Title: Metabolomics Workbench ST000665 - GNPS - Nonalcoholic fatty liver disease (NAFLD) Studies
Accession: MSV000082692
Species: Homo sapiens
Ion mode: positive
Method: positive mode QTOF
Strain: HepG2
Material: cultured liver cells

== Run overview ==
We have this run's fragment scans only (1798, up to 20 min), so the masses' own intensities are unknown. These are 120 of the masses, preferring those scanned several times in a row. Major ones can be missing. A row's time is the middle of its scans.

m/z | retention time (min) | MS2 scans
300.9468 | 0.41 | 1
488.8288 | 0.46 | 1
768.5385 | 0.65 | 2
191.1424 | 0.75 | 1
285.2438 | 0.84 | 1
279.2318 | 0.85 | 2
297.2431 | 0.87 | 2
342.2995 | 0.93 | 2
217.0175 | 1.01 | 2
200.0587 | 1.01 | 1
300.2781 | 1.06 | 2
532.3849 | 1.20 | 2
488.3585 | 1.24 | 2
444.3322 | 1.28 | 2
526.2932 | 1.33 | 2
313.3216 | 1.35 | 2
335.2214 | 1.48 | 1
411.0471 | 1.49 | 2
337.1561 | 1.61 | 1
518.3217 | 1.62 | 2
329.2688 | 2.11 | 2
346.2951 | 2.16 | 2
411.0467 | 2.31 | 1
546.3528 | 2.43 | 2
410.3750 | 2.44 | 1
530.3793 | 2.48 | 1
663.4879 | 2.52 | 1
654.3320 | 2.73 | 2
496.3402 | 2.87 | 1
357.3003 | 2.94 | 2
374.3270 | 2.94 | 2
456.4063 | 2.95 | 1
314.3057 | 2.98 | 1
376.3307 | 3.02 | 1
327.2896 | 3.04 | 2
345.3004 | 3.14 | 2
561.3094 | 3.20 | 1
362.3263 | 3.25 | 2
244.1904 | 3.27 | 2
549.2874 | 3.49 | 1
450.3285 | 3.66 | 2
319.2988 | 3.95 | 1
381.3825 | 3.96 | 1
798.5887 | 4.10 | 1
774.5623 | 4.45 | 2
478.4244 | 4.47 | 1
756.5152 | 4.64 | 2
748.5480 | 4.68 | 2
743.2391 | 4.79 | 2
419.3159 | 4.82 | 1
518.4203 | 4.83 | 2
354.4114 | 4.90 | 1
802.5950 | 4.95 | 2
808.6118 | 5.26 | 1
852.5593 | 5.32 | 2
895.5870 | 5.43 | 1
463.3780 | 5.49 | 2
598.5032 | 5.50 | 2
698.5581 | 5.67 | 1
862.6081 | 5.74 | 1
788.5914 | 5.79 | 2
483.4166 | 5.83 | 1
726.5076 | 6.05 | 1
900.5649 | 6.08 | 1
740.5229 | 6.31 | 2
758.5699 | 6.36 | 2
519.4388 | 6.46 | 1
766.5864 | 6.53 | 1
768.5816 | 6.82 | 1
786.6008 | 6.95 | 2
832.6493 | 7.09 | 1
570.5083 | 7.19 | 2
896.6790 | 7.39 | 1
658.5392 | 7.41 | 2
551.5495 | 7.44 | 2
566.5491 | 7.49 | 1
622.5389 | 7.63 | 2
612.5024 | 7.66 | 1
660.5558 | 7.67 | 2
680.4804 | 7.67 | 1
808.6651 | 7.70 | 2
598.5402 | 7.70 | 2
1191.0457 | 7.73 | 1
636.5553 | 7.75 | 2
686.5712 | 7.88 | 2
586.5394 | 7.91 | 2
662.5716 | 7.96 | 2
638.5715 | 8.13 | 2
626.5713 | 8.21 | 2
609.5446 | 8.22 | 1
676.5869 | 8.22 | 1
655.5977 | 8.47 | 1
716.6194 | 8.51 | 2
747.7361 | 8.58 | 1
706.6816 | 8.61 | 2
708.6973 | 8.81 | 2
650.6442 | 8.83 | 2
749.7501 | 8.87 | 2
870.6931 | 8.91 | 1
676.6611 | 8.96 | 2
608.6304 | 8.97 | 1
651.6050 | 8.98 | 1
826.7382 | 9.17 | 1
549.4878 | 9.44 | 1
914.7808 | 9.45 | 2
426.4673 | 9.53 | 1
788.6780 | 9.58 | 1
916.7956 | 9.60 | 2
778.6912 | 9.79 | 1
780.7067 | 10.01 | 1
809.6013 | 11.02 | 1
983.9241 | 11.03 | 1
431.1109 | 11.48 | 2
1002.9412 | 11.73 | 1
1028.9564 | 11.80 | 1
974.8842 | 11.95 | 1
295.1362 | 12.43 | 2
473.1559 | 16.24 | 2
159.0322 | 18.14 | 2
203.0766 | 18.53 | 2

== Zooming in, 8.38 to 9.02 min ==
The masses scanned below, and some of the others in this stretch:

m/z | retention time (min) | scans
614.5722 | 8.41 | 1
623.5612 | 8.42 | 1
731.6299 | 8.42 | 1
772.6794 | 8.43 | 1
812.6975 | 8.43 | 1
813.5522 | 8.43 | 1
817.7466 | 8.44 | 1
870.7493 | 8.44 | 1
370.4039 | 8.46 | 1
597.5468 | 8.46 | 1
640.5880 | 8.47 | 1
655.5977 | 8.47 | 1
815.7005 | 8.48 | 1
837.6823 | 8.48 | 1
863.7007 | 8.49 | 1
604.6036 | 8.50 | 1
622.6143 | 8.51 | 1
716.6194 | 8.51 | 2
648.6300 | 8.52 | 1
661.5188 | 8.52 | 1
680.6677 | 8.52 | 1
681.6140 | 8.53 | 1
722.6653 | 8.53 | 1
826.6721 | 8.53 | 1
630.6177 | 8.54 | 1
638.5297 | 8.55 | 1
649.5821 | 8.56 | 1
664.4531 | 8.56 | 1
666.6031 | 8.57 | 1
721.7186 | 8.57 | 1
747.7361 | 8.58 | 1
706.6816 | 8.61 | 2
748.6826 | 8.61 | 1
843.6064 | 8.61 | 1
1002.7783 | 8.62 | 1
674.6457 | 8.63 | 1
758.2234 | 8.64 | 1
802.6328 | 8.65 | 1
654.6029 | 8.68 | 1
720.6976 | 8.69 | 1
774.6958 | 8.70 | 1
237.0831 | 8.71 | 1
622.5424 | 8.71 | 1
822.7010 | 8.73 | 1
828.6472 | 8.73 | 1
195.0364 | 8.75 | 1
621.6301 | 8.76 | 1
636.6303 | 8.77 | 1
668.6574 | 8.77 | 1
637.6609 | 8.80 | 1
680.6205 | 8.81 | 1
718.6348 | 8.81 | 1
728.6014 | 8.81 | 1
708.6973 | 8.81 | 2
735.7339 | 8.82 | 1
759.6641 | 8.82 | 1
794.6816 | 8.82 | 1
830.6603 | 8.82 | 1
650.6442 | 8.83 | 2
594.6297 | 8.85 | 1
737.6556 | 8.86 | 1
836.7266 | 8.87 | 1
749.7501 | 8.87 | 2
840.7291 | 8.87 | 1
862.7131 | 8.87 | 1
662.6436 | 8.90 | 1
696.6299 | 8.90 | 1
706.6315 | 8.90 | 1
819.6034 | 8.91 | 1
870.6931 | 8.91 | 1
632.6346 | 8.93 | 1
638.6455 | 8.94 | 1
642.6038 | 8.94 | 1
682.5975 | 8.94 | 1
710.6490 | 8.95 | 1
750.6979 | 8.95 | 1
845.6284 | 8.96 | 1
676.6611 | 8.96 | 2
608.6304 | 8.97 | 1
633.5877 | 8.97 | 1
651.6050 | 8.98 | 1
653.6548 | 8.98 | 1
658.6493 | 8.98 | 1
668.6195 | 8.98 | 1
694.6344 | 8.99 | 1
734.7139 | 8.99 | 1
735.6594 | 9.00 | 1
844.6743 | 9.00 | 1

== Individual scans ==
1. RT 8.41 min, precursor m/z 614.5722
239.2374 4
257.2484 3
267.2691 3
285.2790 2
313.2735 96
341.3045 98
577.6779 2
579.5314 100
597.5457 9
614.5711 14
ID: Level 3: DG 16:0_18:0 | C37H72O5 | [M+NH4]+.
Peak formulas, by exact mass: m/z 614.5711 C37H76NO5+ (precursor); m/z 597.5457 C37H73O5+ loss of NH3; m/z 341.3045 C21H41O3+; m/z 313.2735 C19H37O3+

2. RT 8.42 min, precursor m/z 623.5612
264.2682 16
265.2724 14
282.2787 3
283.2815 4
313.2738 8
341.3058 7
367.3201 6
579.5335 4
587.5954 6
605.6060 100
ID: Tentative composition C39H75O5+. Much of the strong signal is not assigned to this ion.

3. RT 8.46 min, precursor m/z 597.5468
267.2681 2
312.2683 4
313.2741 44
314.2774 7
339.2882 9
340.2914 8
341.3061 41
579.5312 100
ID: Elutes with scan 1, and together they fit one molecule, C37H72O5, as [M+NH4]+ there and [M+H]+ here. The ion is then C37H73O5+.

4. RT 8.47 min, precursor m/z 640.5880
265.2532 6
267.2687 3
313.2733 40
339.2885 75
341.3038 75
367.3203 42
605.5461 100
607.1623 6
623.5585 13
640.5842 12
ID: DG 36:1, C39H74O5, [M+NH4]+; diacylglycerol by its class-specific fragments. Sum composition; the individual chains are not resolved.
Peak formulas, by exact mass: m/z 640.5842 C39H78NO5+ (precursor); m/z 623.5585 C39H75O5+ loss of NH3; m/z 367.3203 C23H43O3+; m/z 341.3038 C21H41O3+; m/z 339.2885 C21H39O3+; m/z 313.2733 C19H37O3+; m/z 265.2532 C18H33O+

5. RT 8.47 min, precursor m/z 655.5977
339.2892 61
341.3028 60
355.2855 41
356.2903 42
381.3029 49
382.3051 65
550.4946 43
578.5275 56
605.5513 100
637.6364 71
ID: Ion formula C39H79N2O5+; adduct and structure open. Another ion of the same compound would help confirm this.

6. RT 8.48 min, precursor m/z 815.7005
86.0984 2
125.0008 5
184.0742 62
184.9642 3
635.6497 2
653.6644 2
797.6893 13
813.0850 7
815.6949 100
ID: Lipid: SM 42:1;O2 (C47H95N2O6P, [M+H]+). Sum composition; the individual chains are not resolved.
Peak formulas, by exact mass: m/z 815.6949 C47H96N2O6P+ (precursor); m/z 797.6893 C47H94N2O5P+ loss of H2O; m/z 184.0742 C5H15NO4P+; m/z 125.0008 C2H6O4P+

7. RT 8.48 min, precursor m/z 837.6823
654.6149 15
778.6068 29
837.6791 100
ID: Appears at about the same time as scan 6, and the two masses fit one molecule, C47H95N2O6P, as [M+H]+ there and [M+Na]+ here. Lipid SM 42:1;O2 (C47H95N2O6P, [M+Na]+); chains and positions are not fixed.
Peak formulas, by exact mass: m/z 837.6791 C47H95N2NaO6P+ (precursor); m/z 778.6068 C44H86NNaO6P+ loss of C3H9N

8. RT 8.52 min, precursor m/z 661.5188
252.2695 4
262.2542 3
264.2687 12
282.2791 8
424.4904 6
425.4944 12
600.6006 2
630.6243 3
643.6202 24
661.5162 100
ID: Comes out with scan 4, and the two masses fit one molecule, C39H74O5, as [M+NH4]+ there and [M+K]+ here. That would make the ion C39H74KO5+.

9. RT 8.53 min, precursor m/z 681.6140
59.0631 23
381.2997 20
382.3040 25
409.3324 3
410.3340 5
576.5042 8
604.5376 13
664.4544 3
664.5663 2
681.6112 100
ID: Ion formula C41H81N2O5+; adduct and structure open. Another ion of the same compound would help confirm this.

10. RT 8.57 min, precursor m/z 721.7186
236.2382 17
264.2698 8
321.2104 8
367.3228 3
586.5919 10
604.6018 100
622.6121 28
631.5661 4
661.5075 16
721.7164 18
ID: Formula candidates: C46H93N2O3+ 0.34. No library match.

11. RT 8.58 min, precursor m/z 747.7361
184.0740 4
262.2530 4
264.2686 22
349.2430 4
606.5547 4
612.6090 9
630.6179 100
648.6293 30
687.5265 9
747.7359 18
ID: Tentatively the lipid Cer 48:3;O2 (C48H91NO3, [M+NH4]+).
Peak formulas, by exact mass: m/z 747.7359 C48H95N2O3+ (precursor); m/z 648.6293 C42H82NO3+ loss of C6H13N; m/z 630.6179 C42H80NO2+; m/z 264.2686 C18H34N+

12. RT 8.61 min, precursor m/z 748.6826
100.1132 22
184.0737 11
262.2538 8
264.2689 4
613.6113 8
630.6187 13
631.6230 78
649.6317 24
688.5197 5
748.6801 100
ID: Tentative composition C47H90NO5+.
Peak formulas, by exact mass: m/z 748.6801 C47H90NO5+ (precursor); m/z 649.6317 C46H81O+; m/z 630.6187 C42H80NO2+; m/z 613.6113 C39H81O4+; m/z 264.2689 C18H34N+; m/z 262.2538 C18H32N+; m/z 100.1132 C6H14N+

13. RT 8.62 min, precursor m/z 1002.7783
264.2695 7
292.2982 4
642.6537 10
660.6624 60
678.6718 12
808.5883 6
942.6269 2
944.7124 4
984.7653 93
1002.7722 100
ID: Losses from the precursor: H2O to 984.7653, C12H20O10 to 678.6718. Formula: undetermined. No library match.

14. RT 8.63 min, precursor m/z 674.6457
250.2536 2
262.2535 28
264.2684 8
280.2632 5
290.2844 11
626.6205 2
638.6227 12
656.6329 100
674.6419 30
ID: Tentatively the lipid Cer 44:3;O2 (C44H83NO3, [M+H]+).
Peak formulas, by exact mass: m/z 674.6419 C44H84NO3+ (precursor); m/z 656.6329 C44H82NO2+ loss of H2O; m/z 638.6227 C44H80NO+ loss of 2 H2O; m/z 290.2844 C20H36N+; m/z 280.2632 C18H34NO+; m/z 264.2684 C18H34N+; m/z 262.2535 C18H32N+

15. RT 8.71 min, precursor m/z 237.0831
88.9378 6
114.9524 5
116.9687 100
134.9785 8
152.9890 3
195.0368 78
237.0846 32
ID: Likely inorganic or metal-containing ion.

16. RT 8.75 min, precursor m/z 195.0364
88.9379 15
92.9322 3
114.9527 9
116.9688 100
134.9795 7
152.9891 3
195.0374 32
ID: Likely inorganic or metal-containing ion.

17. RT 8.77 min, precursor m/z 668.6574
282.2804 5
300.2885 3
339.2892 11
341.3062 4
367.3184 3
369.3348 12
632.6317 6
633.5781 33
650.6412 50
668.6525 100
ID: Tentatively the lipid Cer 42:0;O3 (C42H85NO4, [M+H]+).
Peak formulas, by exact mass: m/z 668.6525 C42H86NO4+ (precursor); m/z 650.6412 C42H84NO3+ loss of H2O; m/z 632.6317 C42H82NO2+ loss of 2 H2O; m/z 369.3348 C23H45O3+; m/z 341.3062 C21H41O3+; m/z 339.2892 C21H39O3+; m/z 300.2885 C18H38NO2+; m/z 282.2804 C18H36NO+

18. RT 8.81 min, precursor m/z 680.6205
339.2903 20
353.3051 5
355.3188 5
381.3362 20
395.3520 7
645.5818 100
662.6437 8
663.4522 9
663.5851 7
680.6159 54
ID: C42H82NO5+; most likely C42H78O5 as [M+NH4]+. No structure assigned. Likely class: Glycerolipids.
Peak formulas, by exact mass: m/z 680.6159 C42H82NO5+ (precursor); m/z 645.5818 C42H77O4+ loss of H2O + NH3; m/z 395.3520 C25H47O3+; m/z 381.3362 C24H45O3+; m/z 355.3188 C22H43O3+; m/z 353.3051 C22H41O3+; m/z 339.2903 C21H39O3+

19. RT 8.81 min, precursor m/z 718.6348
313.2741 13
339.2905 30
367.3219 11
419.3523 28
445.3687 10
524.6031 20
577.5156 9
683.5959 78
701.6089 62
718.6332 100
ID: diacylglycerol; DG 42:4; C45H80O5; [M+NH4]+.
Peak formulas, by exact mass: m/z 718.6332 C45H84NO5+ (precursor); m/z 701.6089 C45H81O5+ loss of NH3; m/z 683.5959 C45H79O4+ loss of H2O + NH3; m/z 445.3687 C29H49O3+; m/z 419.3523 C27H47O3+; m/z 367.3219 C23H43O3+; m/z 339.2905 C21H39O3+; m/z 313.2741 C19H37O3+

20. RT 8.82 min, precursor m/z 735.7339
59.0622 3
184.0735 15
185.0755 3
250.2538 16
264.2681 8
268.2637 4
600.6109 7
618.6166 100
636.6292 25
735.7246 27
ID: Tentatively the lipid Cer 47:2;O2 (C47H91NO3, [M+NH4]+).
Peak formulas, by exact mass: m/z 636.6292 C41H82NO3+ loss of C6H13N; m/z 618.6166 C41H80NO2+; m/z 268.2637 C17H34NO+; m/z 264.2681 C18H34N+; m/z 250.2538 C17H32N+

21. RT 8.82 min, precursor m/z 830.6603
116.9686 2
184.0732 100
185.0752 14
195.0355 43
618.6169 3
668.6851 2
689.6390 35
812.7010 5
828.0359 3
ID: Level 4: C47H93NO8P+.
Peak formulas, by exact mass: m/z 184.0732 C5H15NO4P+

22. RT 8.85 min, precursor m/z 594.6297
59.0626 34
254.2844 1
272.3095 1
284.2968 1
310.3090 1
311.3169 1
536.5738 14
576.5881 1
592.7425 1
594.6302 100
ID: Likely inorganic or metal-containing ion.

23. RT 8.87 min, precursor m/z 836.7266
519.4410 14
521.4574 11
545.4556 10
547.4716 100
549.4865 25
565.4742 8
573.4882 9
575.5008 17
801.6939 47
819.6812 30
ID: Tentative composition C51H98NO7+.
Peak formulas, by exact mass: m/z 801.6939 C51H93O6+ loss of H2O + NH3; m/z 575.5008 C37H67O4+; m/z 549.4865 C35H65O4+; m/z 547.4716 C35H63O4+; m/z 521.4574 C33H61O4+; m/z 519.4410 C33H59O4+

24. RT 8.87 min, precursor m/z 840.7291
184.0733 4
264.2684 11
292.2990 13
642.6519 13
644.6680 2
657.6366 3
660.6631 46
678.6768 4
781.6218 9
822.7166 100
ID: C50H98NO8+; most likely C50H97NO8 as [M+H]+. No structure assigned. Likely class: Sphingolipids.
Peak formulas, by exact mass: m/z 822.7166 C50H96NO7+ loss of H2O; m/z 678.6768 C44H88NO3+; m/z 660.6631 C44H86NO2+; m/z 642.6519 C44H84NO+; m/z 292.2990 C20H38N+; m/z 264.2684 C18H34N+

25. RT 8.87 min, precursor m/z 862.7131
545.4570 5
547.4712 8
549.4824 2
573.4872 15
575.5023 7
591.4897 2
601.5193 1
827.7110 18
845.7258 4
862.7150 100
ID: Elutes with scan 24, and together they fit one molecule, C50H97NO8, as [M+H]+ there and [M+Na]+ here. The ion is then C50H97NNaO8+.
Peak formulas, by exact mass: m/z 862.7150 C50H97NNaO8+ (precursor); m/z 601.5193 C37H70NaO4+; m/z 573.4872 C35H66NaO4+; m/z 549.4824 C33H66NaO4+; m/z 545.4570 C33H62NaO4+

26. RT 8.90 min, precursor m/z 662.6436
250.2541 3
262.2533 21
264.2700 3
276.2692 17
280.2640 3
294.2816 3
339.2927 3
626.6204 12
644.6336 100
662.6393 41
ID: C43H84NO3+; most likely C43H83NO3 as [M+H]+. No structure assigned.
Peak formulas, by exact mass: m/z 662.6393 C43H84NO3+ (precursor); m/z 644.6336 C43H82NO2+ loss of H2O; m/z 626.6204 C43H80NO+ loss of 2 H2O; m/z 276.2692 C19H34N+; m/z 262.2533 C18H32N+

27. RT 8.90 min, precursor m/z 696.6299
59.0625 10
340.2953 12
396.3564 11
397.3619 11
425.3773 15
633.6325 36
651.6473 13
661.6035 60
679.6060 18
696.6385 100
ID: Losses from the precursor: NH3 to 679.6060. Formula: undetermined. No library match.

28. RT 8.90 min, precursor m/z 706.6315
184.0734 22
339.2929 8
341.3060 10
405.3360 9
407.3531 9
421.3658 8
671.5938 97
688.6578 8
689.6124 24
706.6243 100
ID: Losses from the precursor: H2O + NH3 to 671.5938. Formula candidates: C44H84NO5+ 0.51. Top candidate: [M+NH4]+ of C44H80O5. If C44H84NO5+: peaks explained: 689.6124 C44H81O5+, 671.5938 C44H79O4+, 421.3658 C27H49O3+, 407.3531 C26H47O3+, 405.3360 C26H45O3+, 341.3060 C21H41O3+. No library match.

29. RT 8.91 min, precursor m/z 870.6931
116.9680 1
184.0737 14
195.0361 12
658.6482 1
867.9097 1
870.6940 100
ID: Fragments are those of a phosphatidylcholine. Mass fits PC 42:2, C50H96NO8P, as [M+H]+.
Peak formulas, by exact mass: m/z 870.6940 C50H97NO8P+ (precursor); m/z 658.6482 C44H84NO2+; m/z 184.0737 C5H15NO4P+

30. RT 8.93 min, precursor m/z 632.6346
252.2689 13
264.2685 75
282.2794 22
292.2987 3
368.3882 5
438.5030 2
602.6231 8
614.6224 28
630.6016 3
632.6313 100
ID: Ion formula C42H82NO2+; adduct and structure open. Likely class: Sphingolipids.
Peak formulas, by exact mass: m/z 632.6313 C42H82NO2+ (precursor); m/z 614.6224 C42H80NO+ loss of H2O; m/z 602.6231 C41H80NO+ loss of CH2O; m/z 368.3882 C24H50NO+; m/z 282.2794 C18H36NO+; m/z 264.2685 C18H34N+; m/z 252.2689 C17H34N+

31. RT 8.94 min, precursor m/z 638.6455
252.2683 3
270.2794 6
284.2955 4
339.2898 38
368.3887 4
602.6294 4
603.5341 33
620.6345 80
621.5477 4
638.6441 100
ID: C41H84NO3+; most likely C41H83NO3 as [M+H]+. No structure assigned. Likely class: Sphingolipids.
Peak formulas, by exact mass: m/z 638.6441 C41H84NO3+ (precursor); m/z 620.6345 C41H82NO2+ loss of H2O; m/z 368.3887 C24H50NO+; m/z 339.2898 C21H39O3+; m/z 284.2955 C18H38NO+; m/z 270.2794 C17H36NO+

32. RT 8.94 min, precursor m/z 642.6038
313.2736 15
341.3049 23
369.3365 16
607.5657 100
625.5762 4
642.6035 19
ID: Fragments are those of a diacylglycerol. Mass fits DG 36:0, C39H76O5, as [M+NH4]+. Only the total of carbons and double bonds is known.
Peak formulas, by exact mass: m/z 642.6035 C39H80NO5+ (precursor); m/z 607.5657 C39H75O4+ loss of H2O + NH3; m/z 369.3365 C23H45O3+; m/z 341.3049 C21H41O3+; m/z 313.2736 C19H37O3+

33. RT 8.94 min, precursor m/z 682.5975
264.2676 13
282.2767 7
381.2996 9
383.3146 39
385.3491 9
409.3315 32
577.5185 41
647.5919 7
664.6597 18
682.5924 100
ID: Precursor ion composition C41H80NO6+; no structure assigned.
Peak formulas, by exact mass: m/z 682.5924 C41H80NO6+ (precursor); m/z 577.5185 C37H69O4+; m/z 409.3315 C25H45O4+; m/z 383.3146 C23H43O4+; m/z 381.2996 C23H41O4+; m/z 264.2676 C18H34N+

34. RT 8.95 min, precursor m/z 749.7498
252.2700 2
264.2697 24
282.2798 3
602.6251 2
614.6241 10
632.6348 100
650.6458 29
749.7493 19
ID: Lipid Cer 48:2;O2 (C48H93NO3, [M+NH4]+); chains and positions are not fixed.
Peak formulas, by exact mass: m/z 749.7493 C48H97N2O3+ (precursor); m/z 650.6458 C42H84NO3+ loss of C6H13N; m/z 632.6348 C42H82NO2+; m/z 264.2697 C18H34N+

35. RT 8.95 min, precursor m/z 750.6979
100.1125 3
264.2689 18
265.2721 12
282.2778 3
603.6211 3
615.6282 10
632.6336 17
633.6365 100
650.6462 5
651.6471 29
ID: Formula candidates: C47H92NO5+ 0.87. Top candidate: [M+NH4]+ of C47H88O5. If C47H92NO5+: fragments: 651.6471 C46H83O+, 650.6462 C42H84NO3+, 633.6365 C46H81+, 632.6336 C42H82NO2+, 264.2689 C18H34N+. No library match.

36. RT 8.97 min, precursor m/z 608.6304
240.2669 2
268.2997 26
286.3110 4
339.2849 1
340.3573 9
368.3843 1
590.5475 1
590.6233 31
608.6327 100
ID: C40H82NO2+; most likely C40H81NO2 as [M+H]+. No structure assigned. Likely class: Fatty Acyls.
Peak formulas, by exact mass: m/z 608.6327 C40H82NO2+ (precursor); m/z 590.6233 C40H80NO+ loss of H2O; m/z 340.3573 C22H46NO+; m/z 286.3110 C18H40NO+; m/z 268.2997 C18H38N+

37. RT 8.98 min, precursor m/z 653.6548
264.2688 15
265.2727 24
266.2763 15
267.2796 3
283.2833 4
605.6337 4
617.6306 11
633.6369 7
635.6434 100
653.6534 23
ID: Losses from the precursor: H2O to 635.6434. Formula candidates: C41H85N2O3+ 0.93. Top candidate: [M+H]+ of C41H84N2O3. If C41H85N2O3+: fragments: 635.6434 C41H83N2O2+, 264.2688 C18H34N+. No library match.

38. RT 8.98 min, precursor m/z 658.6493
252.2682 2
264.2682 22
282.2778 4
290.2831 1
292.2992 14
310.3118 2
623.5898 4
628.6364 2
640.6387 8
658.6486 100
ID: Lipid: Cer 44:2;O2 (C44H85NO3, [M+H-H2O]+). Sum composition; the individual chains are not resolved.
Peak formulas, by exact mass: m/z 658.6486 C44H84NO2+ (precursor); m/z 640.6387 C44H82NO+ loss of H2O; m/z 628.6364 C43H82NO+ loss of CH2O; m/z 310.3118 C20H40NO+; m/z 292.2992 C20H38N+; m/z 290.2831 C20H36N+; m/z 282.2778 C18H36NO+; m/z 264.2682 C18H34N+; m/z 252.2682 C17H34N+

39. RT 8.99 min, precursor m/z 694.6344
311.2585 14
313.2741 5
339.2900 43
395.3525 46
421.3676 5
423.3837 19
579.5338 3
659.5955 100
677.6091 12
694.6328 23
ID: Fragments are those of a diacylglycerol. Mass fits DG 40:2, C43H80O5, as [M+NH4]+.
Peak formulas, by exact mass: m/z 694.6328 C43H84NO5+ (precursor); m/z 677.6091 C43H81O5+ loss of NH3; m/z 659.5955 C43H79O4+ loss of H2O + NH3; m/z 423.3837 C27H51O3+; m/z 421.3676 C27H49O3+; m/z 395.3525 C25H47O3+; m/z 339.2900 C21H39O3+; m/z 313.2741 C19H37O3+; m/z 311.2585 C19H35O3+

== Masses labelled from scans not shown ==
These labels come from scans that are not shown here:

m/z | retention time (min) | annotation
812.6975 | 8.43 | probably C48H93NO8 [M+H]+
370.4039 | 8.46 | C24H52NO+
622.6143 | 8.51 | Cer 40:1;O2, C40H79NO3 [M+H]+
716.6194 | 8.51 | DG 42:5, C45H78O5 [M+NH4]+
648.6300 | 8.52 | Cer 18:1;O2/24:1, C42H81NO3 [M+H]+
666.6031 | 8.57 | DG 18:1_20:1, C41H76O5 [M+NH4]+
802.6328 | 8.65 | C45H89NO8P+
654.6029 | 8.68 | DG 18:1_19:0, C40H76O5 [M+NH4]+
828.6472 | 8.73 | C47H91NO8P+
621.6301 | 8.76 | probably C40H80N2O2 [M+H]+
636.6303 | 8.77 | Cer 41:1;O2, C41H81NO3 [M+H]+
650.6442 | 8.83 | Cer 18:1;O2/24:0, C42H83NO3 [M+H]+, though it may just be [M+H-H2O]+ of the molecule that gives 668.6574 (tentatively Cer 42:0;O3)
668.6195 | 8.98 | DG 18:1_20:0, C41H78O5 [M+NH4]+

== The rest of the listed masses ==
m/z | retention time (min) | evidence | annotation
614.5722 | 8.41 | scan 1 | DG 16:0_18:0, C37H72O5 [M+NH4]+
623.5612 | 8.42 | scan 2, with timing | probably [M+H]+ of the molecule that gives 640.5880 (DG 36:1)
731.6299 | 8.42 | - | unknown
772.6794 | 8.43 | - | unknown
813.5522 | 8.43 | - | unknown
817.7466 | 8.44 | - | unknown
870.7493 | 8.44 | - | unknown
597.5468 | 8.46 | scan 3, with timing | probably [M+H]+ of the molecule that gives 614.5722 (DG 16:0_18:0)
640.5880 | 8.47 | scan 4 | DG 36:1, C39H74O5 [M+NH4]+
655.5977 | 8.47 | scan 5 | probably C39H79N2O5+
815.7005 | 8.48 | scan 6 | SM 42:1;O2, C47H95N2O6P [M+H]+
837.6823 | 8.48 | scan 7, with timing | probably [M+Na]+ of the molecule that gives 815.7005 (SM 42:1;O2)
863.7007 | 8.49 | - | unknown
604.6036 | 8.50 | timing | probably [M+H-H2O]+ of the molecule that gives 622.6143 (Cer 40:1;O2)
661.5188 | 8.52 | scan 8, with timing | probably [M+K]+ of the molecule that gives 640.5880 (DG 36:1)
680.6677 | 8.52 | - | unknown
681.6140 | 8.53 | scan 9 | probably C41H81N2O5+
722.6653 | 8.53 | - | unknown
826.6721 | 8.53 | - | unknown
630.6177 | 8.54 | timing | probably [M+H-H2O]+ of the molecule that gives 648.6300 (Cer 18:1;O2/24:1)
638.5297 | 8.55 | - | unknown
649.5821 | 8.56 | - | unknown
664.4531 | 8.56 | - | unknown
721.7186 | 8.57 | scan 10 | unknown
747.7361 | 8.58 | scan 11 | tentatively Cer 48:3;O2, C48H91NO3 [M+NH4]+
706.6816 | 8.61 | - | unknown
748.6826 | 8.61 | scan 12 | tentatively C47H90NO5+
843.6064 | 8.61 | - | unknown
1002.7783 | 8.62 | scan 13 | unknown
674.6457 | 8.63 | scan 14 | tentatively Cer 44:3;O2, C44H83NO3 [M+H]+
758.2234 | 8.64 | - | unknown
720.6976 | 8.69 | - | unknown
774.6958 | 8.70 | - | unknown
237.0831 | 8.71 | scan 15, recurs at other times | probably an inorganic or metal-containing ion (perhaps background, or a peak's tail)
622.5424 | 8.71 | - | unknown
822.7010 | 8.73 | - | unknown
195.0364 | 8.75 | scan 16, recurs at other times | probably an inorganic or metal-containing ion (perhaps background, or a peak's tail)
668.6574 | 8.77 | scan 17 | tentatively Cer 42:0;O3, C42H85NO4 [M+H]+
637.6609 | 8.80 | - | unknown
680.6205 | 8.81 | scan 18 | probably C42H78O5 [M+NH4]+
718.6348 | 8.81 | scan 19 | DG 42:4, C45H80O5 [M+NH4]+
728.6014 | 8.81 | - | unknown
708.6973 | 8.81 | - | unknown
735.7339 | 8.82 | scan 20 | tentatively Cer 47:2;O2, C47H91NO3 [M+NH4]+
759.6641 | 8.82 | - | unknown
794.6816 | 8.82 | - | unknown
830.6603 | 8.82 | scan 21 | C47H93NO8P+
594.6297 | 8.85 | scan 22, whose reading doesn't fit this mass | unknown
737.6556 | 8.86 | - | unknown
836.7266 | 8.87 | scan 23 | tentatively C51H98NO7+
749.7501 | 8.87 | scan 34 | Cer 48:2;O2, C48H93NO3 [M+NH4]+
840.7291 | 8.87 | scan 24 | probably C50H97NO8 [M+H]+
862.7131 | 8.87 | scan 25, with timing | probably [M+Na]+ of the molecule that gives 840.7291 (C50H97NO8)
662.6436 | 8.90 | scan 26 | probably C43H83NO3 [M+H]+
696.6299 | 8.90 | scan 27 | unknown
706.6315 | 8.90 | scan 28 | unknown
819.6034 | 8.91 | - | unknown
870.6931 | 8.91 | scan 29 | PC 42:2, C50H96NO8P [M+H]+
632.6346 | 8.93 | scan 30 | C42H82NO2+
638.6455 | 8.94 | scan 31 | probably C41H83NO3 [M+H]+
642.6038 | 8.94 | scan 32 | DG 36:0, C39H76O5 [M+NH4]+
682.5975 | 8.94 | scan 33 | C41H80NO6+
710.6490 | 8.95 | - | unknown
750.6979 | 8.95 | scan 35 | unknown
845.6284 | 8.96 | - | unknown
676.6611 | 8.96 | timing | probably [M+H]+ of the molecule that gives 658.6493 (Cer 44:2;O2)
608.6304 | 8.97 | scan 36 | probably C40H81NO2 [M+H]+
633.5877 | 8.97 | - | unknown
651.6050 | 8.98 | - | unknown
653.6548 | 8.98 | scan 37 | unknown
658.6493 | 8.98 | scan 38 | Cer 44:2;O2, C44H85NO3 [M+H-H2O]+
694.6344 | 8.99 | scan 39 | DG 40:2, C43H80O5 [M+NH4]+
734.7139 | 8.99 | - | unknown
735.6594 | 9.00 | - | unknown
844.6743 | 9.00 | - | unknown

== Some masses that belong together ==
- At 8.41 min, 2 masses probably come from one molecule, DG 16:0_18:0 (C37H72O5): 614.5722 [M+NH4]+ and 597.5468 [M+H]+.
- At 8.47 min, 3 masses probably come from one molecule, DG 36:1 (C39H74O5): 640.5880 [M+NH4]+, 623.5612 [M+H]+ and 661.5188 [M+K]+.
- At 8.48 min, 2 masses probably come from one molecule, SM 42:1;O2 (C47H95N2O6P): 815.7005 [M+H]+ and 837.6823 [M+Na]+.
- At 8.51 min, 2 masses probably come from one molecule, Cer 40:1;O2 (C40H79NO3): 622.6143 [M+H]+ and 604.6036 [M+H-H2O]+.
- At 8.52 min, 2 masses probably come from one molecule, Cer 18:1;O2/24:1 (C42H81NO3): 648.6300 [M+H]+ and 630.6177 [M+H-H2O]+.
- At 8.87 min, 2 masses probably come from one molecule, C50H97NO8: 840.7291 [M+H]+ and 862.7131 [M+Na]+.
- At 8.98 min, 2 masses probably come from one molecule, Cer 44:2;O2 (C44H85NO3): 658.6493 [M+H-H2O]+ and 676.6611 [M+H]+.